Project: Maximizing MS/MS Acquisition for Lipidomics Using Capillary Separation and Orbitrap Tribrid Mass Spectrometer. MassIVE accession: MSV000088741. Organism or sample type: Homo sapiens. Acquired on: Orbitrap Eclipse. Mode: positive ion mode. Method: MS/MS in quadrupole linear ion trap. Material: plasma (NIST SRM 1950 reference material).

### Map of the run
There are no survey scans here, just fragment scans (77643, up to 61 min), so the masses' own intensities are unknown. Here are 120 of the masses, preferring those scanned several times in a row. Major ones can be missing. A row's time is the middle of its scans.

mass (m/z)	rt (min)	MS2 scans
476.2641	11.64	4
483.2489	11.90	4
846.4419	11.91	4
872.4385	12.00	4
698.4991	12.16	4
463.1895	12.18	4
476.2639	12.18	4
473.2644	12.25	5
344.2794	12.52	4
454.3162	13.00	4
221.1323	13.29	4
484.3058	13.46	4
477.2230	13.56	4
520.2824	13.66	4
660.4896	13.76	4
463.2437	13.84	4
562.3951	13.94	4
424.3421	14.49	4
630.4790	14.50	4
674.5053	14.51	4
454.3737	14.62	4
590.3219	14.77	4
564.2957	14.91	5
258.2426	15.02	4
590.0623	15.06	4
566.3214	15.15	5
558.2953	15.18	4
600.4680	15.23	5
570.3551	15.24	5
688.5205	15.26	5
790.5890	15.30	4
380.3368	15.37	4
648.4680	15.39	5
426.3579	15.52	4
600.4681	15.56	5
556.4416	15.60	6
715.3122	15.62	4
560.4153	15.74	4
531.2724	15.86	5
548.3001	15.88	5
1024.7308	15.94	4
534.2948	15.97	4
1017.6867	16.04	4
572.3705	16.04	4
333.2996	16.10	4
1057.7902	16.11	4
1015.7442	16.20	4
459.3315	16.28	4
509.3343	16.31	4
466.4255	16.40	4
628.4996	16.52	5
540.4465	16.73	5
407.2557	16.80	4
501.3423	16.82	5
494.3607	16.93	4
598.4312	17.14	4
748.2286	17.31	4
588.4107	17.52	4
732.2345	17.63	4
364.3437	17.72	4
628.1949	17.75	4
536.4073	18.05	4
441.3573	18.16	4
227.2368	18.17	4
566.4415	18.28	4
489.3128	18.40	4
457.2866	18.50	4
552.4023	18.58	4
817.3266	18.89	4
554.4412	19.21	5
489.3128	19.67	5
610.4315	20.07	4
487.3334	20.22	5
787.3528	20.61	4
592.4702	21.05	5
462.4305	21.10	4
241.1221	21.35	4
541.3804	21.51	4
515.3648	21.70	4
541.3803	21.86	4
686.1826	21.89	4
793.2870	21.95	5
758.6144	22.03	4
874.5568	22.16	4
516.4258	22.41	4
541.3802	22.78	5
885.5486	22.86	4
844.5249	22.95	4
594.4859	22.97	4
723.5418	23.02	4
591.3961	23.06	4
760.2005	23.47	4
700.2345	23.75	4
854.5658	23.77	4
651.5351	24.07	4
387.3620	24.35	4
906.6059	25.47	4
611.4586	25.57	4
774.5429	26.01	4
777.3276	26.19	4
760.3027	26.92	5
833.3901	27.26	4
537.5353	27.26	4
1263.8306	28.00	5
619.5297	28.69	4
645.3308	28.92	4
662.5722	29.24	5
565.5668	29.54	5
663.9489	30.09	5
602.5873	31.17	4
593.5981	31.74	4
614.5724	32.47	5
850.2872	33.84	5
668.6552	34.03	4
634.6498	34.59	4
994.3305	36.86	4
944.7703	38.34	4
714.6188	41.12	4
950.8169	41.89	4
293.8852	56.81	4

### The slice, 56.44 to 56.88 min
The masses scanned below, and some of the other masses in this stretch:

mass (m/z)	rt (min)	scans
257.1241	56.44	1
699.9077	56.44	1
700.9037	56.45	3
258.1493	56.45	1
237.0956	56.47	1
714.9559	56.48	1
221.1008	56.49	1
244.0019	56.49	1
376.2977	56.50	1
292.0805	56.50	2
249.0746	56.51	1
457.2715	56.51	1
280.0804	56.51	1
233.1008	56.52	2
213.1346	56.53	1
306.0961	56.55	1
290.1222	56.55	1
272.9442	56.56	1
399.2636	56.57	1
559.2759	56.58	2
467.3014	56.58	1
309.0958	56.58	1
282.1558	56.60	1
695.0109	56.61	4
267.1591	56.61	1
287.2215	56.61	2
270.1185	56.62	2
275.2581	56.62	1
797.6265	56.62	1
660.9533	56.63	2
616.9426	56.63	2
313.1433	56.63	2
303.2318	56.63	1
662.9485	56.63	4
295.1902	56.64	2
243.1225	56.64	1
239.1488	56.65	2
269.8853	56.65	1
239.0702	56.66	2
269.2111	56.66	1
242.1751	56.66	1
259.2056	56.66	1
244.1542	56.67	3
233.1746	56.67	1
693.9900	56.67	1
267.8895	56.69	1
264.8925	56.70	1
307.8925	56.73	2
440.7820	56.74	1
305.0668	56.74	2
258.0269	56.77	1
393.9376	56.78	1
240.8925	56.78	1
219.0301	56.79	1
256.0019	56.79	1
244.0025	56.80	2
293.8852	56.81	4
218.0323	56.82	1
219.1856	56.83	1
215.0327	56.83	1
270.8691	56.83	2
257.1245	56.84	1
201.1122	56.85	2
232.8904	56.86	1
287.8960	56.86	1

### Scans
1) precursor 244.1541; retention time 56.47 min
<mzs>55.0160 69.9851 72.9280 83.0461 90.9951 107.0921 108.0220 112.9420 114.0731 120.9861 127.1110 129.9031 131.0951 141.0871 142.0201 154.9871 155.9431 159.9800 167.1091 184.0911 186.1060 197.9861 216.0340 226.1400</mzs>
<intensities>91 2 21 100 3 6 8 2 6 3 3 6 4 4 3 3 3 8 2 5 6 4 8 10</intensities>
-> Best ion formula, uncertain: C12H22NO4+. Much of the strong signal is not assigned to this ion.

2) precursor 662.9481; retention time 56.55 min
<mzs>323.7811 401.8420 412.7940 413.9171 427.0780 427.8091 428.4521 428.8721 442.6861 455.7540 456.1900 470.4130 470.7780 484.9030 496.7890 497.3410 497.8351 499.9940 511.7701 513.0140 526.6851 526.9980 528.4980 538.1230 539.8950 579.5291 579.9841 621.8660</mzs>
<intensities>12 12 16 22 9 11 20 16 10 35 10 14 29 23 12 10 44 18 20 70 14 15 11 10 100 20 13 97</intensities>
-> Likely inorganic or metal-containing ion.

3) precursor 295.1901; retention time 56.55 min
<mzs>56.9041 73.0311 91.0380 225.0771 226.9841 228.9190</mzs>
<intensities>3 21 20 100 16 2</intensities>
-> Likely siloxane background ion. This scan alone may not settle the call.

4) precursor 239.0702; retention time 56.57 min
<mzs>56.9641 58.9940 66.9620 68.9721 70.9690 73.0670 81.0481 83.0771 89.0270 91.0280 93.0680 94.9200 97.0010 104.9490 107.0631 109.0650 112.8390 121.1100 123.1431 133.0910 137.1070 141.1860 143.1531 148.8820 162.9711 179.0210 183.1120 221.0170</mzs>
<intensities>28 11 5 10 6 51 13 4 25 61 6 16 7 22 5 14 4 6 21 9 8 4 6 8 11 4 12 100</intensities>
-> Best ion formula, uncertain: C15H11O3+. This scan alone may not settle the call.

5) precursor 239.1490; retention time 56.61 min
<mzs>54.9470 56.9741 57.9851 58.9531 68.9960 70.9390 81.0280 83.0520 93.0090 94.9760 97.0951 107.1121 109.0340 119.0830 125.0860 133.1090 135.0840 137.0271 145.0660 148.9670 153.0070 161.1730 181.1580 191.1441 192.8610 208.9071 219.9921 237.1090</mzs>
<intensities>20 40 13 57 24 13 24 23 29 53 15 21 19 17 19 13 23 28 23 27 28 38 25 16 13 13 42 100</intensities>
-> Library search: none. Formula: undetermined. Losses from the precursor: CH4S to 191.1441.

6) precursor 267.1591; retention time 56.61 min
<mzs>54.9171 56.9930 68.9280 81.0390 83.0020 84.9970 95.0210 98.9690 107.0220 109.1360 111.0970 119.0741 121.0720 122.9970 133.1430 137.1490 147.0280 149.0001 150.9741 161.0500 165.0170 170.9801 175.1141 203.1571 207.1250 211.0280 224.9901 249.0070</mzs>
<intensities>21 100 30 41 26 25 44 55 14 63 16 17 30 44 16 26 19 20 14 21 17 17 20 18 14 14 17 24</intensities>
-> Best ion formula, uncertain: C15H23O4+. Much of the strong signal is not assigned to this ion.

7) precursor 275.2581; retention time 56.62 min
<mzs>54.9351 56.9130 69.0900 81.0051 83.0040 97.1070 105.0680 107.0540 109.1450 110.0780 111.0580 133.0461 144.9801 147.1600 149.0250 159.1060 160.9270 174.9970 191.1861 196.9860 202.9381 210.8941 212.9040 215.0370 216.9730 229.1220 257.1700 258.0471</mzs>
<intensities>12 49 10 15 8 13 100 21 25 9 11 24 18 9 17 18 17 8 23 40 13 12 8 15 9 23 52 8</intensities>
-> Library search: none. Formula: undetermined.

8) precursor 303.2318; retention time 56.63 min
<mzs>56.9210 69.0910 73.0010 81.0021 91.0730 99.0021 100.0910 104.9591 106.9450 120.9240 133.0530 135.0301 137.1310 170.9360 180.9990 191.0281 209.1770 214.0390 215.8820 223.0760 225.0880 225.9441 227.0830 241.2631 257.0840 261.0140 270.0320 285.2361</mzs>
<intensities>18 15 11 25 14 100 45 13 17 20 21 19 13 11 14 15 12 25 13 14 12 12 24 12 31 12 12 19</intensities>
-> Best ion formula, uncertain: C20H31O2+. Much of the strong signal is not assigned to this ion.

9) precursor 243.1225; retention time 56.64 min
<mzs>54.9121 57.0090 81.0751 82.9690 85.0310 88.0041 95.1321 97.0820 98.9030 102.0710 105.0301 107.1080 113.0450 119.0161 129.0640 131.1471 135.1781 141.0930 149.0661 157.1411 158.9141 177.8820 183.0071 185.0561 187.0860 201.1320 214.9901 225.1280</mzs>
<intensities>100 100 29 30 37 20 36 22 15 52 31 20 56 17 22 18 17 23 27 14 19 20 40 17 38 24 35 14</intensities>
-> Best ion formula, uncertain: C12H19O5+. Another ion of the same compound would help confirm this. Much of the strong signal is not assigned to this ion.

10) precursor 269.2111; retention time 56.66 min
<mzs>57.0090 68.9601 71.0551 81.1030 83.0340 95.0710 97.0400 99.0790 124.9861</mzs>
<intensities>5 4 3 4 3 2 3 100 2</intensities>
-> Best ion formula, uncertain: C16H29O3+. Another ion of the same compound would help confirm this.

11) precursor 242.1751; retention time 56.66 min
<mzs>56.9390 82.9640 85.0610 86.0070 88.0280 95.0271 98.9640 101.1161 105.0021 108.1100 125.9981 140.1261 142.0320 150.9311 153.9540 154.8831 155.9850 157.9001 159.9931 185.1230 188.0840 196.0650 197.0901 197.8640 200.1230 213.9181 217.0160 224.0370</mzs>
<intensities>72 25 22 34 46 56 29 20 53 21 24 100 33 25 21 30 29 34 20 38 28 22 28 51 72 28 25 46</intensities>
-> Best ion formula, uncertain: C13H24NO3+. Much of the strong signal is not assigned to this ion.

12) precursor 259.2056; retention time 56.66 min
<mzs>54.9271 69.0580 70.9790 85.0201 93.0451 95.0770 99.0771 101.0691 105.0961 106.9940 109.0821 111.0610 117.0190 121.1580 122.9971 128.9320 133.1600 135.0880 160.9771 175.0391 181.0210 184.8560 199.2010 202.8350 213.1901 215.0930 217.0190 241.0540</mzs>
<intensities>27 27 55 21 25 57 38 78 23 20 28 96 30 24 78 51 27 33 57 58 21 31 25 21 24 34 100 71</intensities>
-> Best ion formula, uncertain: C18H27O+. Much of the strong signal is not assigned to this ion.

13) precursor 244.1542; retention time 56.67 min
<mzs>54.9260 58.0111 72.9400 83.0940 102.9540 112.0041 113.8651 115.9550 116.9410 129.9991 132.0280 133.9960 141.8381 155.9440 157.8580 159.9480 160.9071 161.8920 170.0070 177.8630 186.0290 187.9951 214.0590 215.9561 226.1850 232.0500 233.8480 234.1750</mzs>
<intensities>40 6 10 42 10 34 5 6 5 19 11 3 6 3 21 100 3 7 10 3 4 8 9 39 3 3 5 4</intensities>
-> Best ion formula, uncertain: C12H22NO4+. This scan alone may not settle the call. Much of the strong signal is not assigned to this ion.

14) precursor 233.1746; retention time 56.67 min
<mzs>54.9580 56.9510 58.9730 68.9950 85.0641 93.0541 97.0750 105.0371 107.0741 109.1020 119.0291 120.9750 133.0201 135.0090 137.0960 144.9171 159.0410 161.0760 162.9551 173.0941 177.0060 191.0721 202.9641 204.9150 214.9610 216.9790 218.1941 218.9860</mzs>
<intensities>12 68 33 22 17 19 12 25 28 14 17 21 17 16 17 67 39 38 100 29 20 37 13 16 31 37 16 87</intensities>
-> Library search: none. Formula: undetermined.

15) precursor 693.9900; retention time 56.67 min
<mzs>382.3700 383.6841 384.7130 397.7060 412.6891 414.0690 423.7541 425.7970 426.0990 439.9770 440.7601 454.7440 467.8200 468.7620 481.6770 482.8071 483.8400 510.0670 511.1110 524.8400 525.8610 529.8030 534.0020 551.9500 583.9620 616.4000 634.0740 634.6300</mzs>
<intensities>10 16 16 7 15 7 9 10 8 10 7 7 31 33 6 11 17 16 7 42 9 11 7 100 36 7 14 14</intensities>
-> Likely inorganic or metal-containing ion.

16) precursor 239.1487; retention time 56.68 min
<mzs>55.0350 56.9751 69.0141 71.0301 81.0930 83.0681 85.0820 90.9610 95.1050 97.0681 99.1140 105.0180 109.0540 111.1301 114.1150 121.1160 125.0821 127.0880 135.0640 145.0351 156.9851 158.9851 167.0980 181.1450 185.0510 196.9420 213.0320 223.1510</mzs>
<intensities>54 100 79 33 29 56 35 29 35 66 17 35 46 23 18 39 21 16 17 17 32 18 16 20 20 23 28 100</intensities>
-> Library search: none. Formula: undetermined.

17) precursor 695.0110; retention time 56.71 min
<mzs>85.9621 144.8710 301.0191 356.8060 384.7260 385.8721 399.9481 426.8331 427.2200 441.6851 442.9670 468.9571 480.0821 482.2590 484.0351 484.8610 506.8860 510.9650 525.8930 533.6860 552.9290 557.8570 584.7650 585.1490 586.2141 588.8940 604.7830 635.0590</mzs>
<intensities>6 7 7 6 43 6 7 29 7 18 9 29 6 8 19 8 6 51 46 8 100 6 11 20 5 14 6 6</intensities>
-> Likely inorganic or metal-containing ion.

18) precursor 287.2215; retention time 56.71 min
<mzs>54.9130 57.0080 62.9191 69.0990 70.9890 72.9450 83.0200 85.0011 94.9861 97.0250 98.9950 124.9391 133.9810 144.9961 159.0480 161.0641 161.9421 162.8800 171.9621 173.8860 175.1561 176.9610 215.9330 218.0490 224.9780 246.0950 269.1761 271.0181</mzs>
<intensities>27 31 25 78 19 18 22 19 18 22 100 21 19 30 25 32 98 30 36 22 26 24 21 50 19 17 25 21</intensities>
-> Best ion formula, uncertain: C16H31O4+. This scan alone may not settle the call. Much of the strong signal is not assigned to this ion.

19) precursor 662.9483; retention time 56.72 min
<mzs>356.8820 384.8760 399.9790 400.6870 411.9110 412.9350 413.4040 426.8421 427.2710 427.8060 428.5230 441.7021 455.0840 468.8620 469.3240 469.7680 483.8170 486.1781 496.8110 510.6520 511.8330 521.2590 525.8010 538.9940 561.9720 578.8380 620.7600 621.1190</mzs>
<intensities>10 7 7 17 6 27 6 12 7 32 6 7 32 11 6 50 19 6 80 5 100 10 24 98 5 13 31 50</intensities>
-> Likely inorganic or metal-containing ion.

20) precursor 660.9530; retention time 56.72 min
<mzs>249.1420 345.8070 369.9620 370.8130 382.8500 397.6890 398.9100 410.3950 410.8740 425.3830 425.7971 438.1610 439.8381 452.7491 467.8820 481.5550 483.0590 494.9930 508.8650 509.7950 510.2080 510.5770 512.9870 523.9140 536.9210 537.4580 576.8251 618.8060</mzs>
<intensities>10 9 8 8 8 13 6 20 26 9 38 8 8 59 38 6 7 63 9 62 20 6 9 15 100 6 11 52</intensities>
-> Likely inorganic or metal-containing ion.

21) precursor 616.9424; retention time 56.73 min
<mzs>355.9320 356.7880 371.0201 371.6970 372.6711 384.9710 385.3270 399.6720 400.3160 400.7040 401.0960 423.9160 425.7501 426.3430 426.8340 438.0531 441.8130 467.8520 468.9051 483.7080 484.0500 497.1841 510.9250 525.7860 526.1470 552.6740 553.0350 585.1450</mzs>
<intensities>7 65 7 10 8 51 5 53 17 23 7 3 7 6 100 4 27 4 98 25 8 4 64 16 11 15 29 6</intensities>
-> Likely inorganic or metal-containing ion.

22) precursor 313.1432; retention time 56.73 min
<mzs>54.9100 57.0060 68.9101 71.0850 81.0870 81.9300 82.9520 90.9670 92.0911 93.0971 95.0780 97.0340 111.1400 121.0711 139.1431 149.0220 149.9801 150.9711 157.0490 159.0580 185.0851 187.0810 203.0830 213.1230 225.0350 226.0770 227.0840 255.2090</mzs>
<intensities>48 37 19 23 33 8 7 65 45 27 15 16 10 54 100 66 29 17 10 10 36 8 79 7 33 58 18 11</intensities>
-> Best ion formula, uncertain: C19H21O4+. This scan alone may not settle the call. Much of the strong signal is not assigned to this ion.

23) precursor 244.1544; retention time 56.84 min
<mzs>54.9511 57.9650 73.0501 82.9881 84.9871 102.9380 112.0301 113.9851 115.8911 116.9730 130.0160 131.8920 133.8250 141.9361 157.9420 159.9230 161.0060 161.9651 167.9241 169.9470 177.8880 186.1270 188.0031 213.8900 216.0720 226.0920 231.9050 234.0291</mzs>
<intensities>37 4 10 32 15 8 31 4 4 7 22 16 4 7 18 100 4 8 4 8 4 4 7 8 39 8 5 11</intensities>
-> Best ion formula, uncertain: C12H22NO4+. Much of the strong signal is not assigned to this ion.

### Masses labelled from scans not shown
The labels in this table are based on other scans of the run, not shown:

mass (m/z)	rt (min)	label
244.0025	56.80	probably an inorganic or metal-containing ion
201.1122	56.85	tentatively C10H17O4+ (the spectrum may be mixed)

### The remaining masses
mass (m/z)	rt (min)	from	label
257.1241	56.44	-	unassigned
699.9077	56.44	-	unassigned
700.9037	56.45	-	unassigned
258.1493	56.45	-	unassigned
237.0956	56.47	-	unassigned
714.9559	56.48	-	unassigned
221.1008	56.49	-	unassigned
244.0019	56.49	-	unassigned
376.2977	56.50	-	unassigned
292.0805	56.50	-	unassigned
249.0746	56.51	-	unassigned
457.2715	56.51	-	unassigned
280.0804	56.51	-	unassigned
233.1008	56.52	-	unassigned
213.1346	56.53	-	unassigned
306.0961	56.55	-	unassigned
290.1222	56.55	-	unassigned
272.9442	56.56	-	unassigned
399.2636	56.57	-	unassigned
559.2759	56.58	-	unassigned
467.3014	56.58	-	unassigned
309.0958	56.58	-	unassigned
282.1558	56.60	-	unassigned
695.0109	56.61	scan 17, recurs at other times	probably an inorganic or metal-containing ion (perhaps background, or a peak's tail)
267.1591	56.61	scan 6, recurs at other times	tentatively C15H23O4+ (the spectrum may be mixed) (perhaps background, or a peak's tail)
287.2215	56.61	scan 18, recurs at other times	tentatively C16H31O4+ (the spectrum may be mixed) (perhaps background, or a peak's tail)
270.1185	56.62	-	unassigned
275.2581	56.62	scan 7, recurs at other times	unassigned (perhaps background, or a peak's tail)
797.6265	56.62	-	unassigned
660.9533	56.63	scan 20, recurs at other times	probably an inorganic or metal-containing ion (perhaps background, or a peak's tail)
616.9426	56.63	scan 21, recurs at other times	probably an inorganic or metal-containing ion (perhaps background, or a peak's tail)
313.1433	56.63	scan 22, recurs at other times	tentatively C19H21O4+ (the spectrum may be mixed) (perhaps background, or a peak's tail)
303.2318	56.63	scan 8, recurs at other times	tentatively C20H31O2+ (the spectrum may be mixed) (perhaps background, or a peak's tail)
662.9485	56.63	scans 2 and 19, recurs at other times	probably an inorganic or metal-containing ion (perhaps background, or a peak's tail)
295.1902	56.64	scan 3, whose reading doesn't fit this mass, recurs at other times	unassigned (perhaps background, or a peak's tail)
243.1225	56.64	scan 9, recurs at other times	tentatively C12H19O5+ (the spectrum may be mixed) (perhaps background, or a peak's tail)
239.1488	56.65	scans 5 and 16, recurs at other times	unassigned (perhaps background, or a peak's tail)
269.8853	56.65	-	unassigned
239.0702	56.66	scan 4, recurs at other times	tentatively C15H11O3+ (perhaps background, or a peak's tail)
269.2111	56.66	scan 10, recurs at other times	tentatively C16H29O3+ (perhaps background, or a peak's tail)
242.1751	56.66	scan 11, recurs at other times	tentatively C13H24NO3+ (the spectrum may be mixed) (perhaps background, or a peak's tail)
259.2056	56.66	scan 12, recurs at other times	tentatively C18H27O+ (the spectrum may be mixed) (perhaps background, or a peak's tail)
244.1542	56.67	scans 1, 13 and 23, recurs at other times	tentatively C12H22NO4+ (the spectrum may be mixed) (perhaps background, or a peak's tail)
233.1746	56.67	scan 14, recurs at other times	unassigned (perhaps background, or a peak's tail)
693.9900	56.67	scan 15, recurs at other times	probably an inorganic or metal-containing ion (perhaps background, or a peak's tail)
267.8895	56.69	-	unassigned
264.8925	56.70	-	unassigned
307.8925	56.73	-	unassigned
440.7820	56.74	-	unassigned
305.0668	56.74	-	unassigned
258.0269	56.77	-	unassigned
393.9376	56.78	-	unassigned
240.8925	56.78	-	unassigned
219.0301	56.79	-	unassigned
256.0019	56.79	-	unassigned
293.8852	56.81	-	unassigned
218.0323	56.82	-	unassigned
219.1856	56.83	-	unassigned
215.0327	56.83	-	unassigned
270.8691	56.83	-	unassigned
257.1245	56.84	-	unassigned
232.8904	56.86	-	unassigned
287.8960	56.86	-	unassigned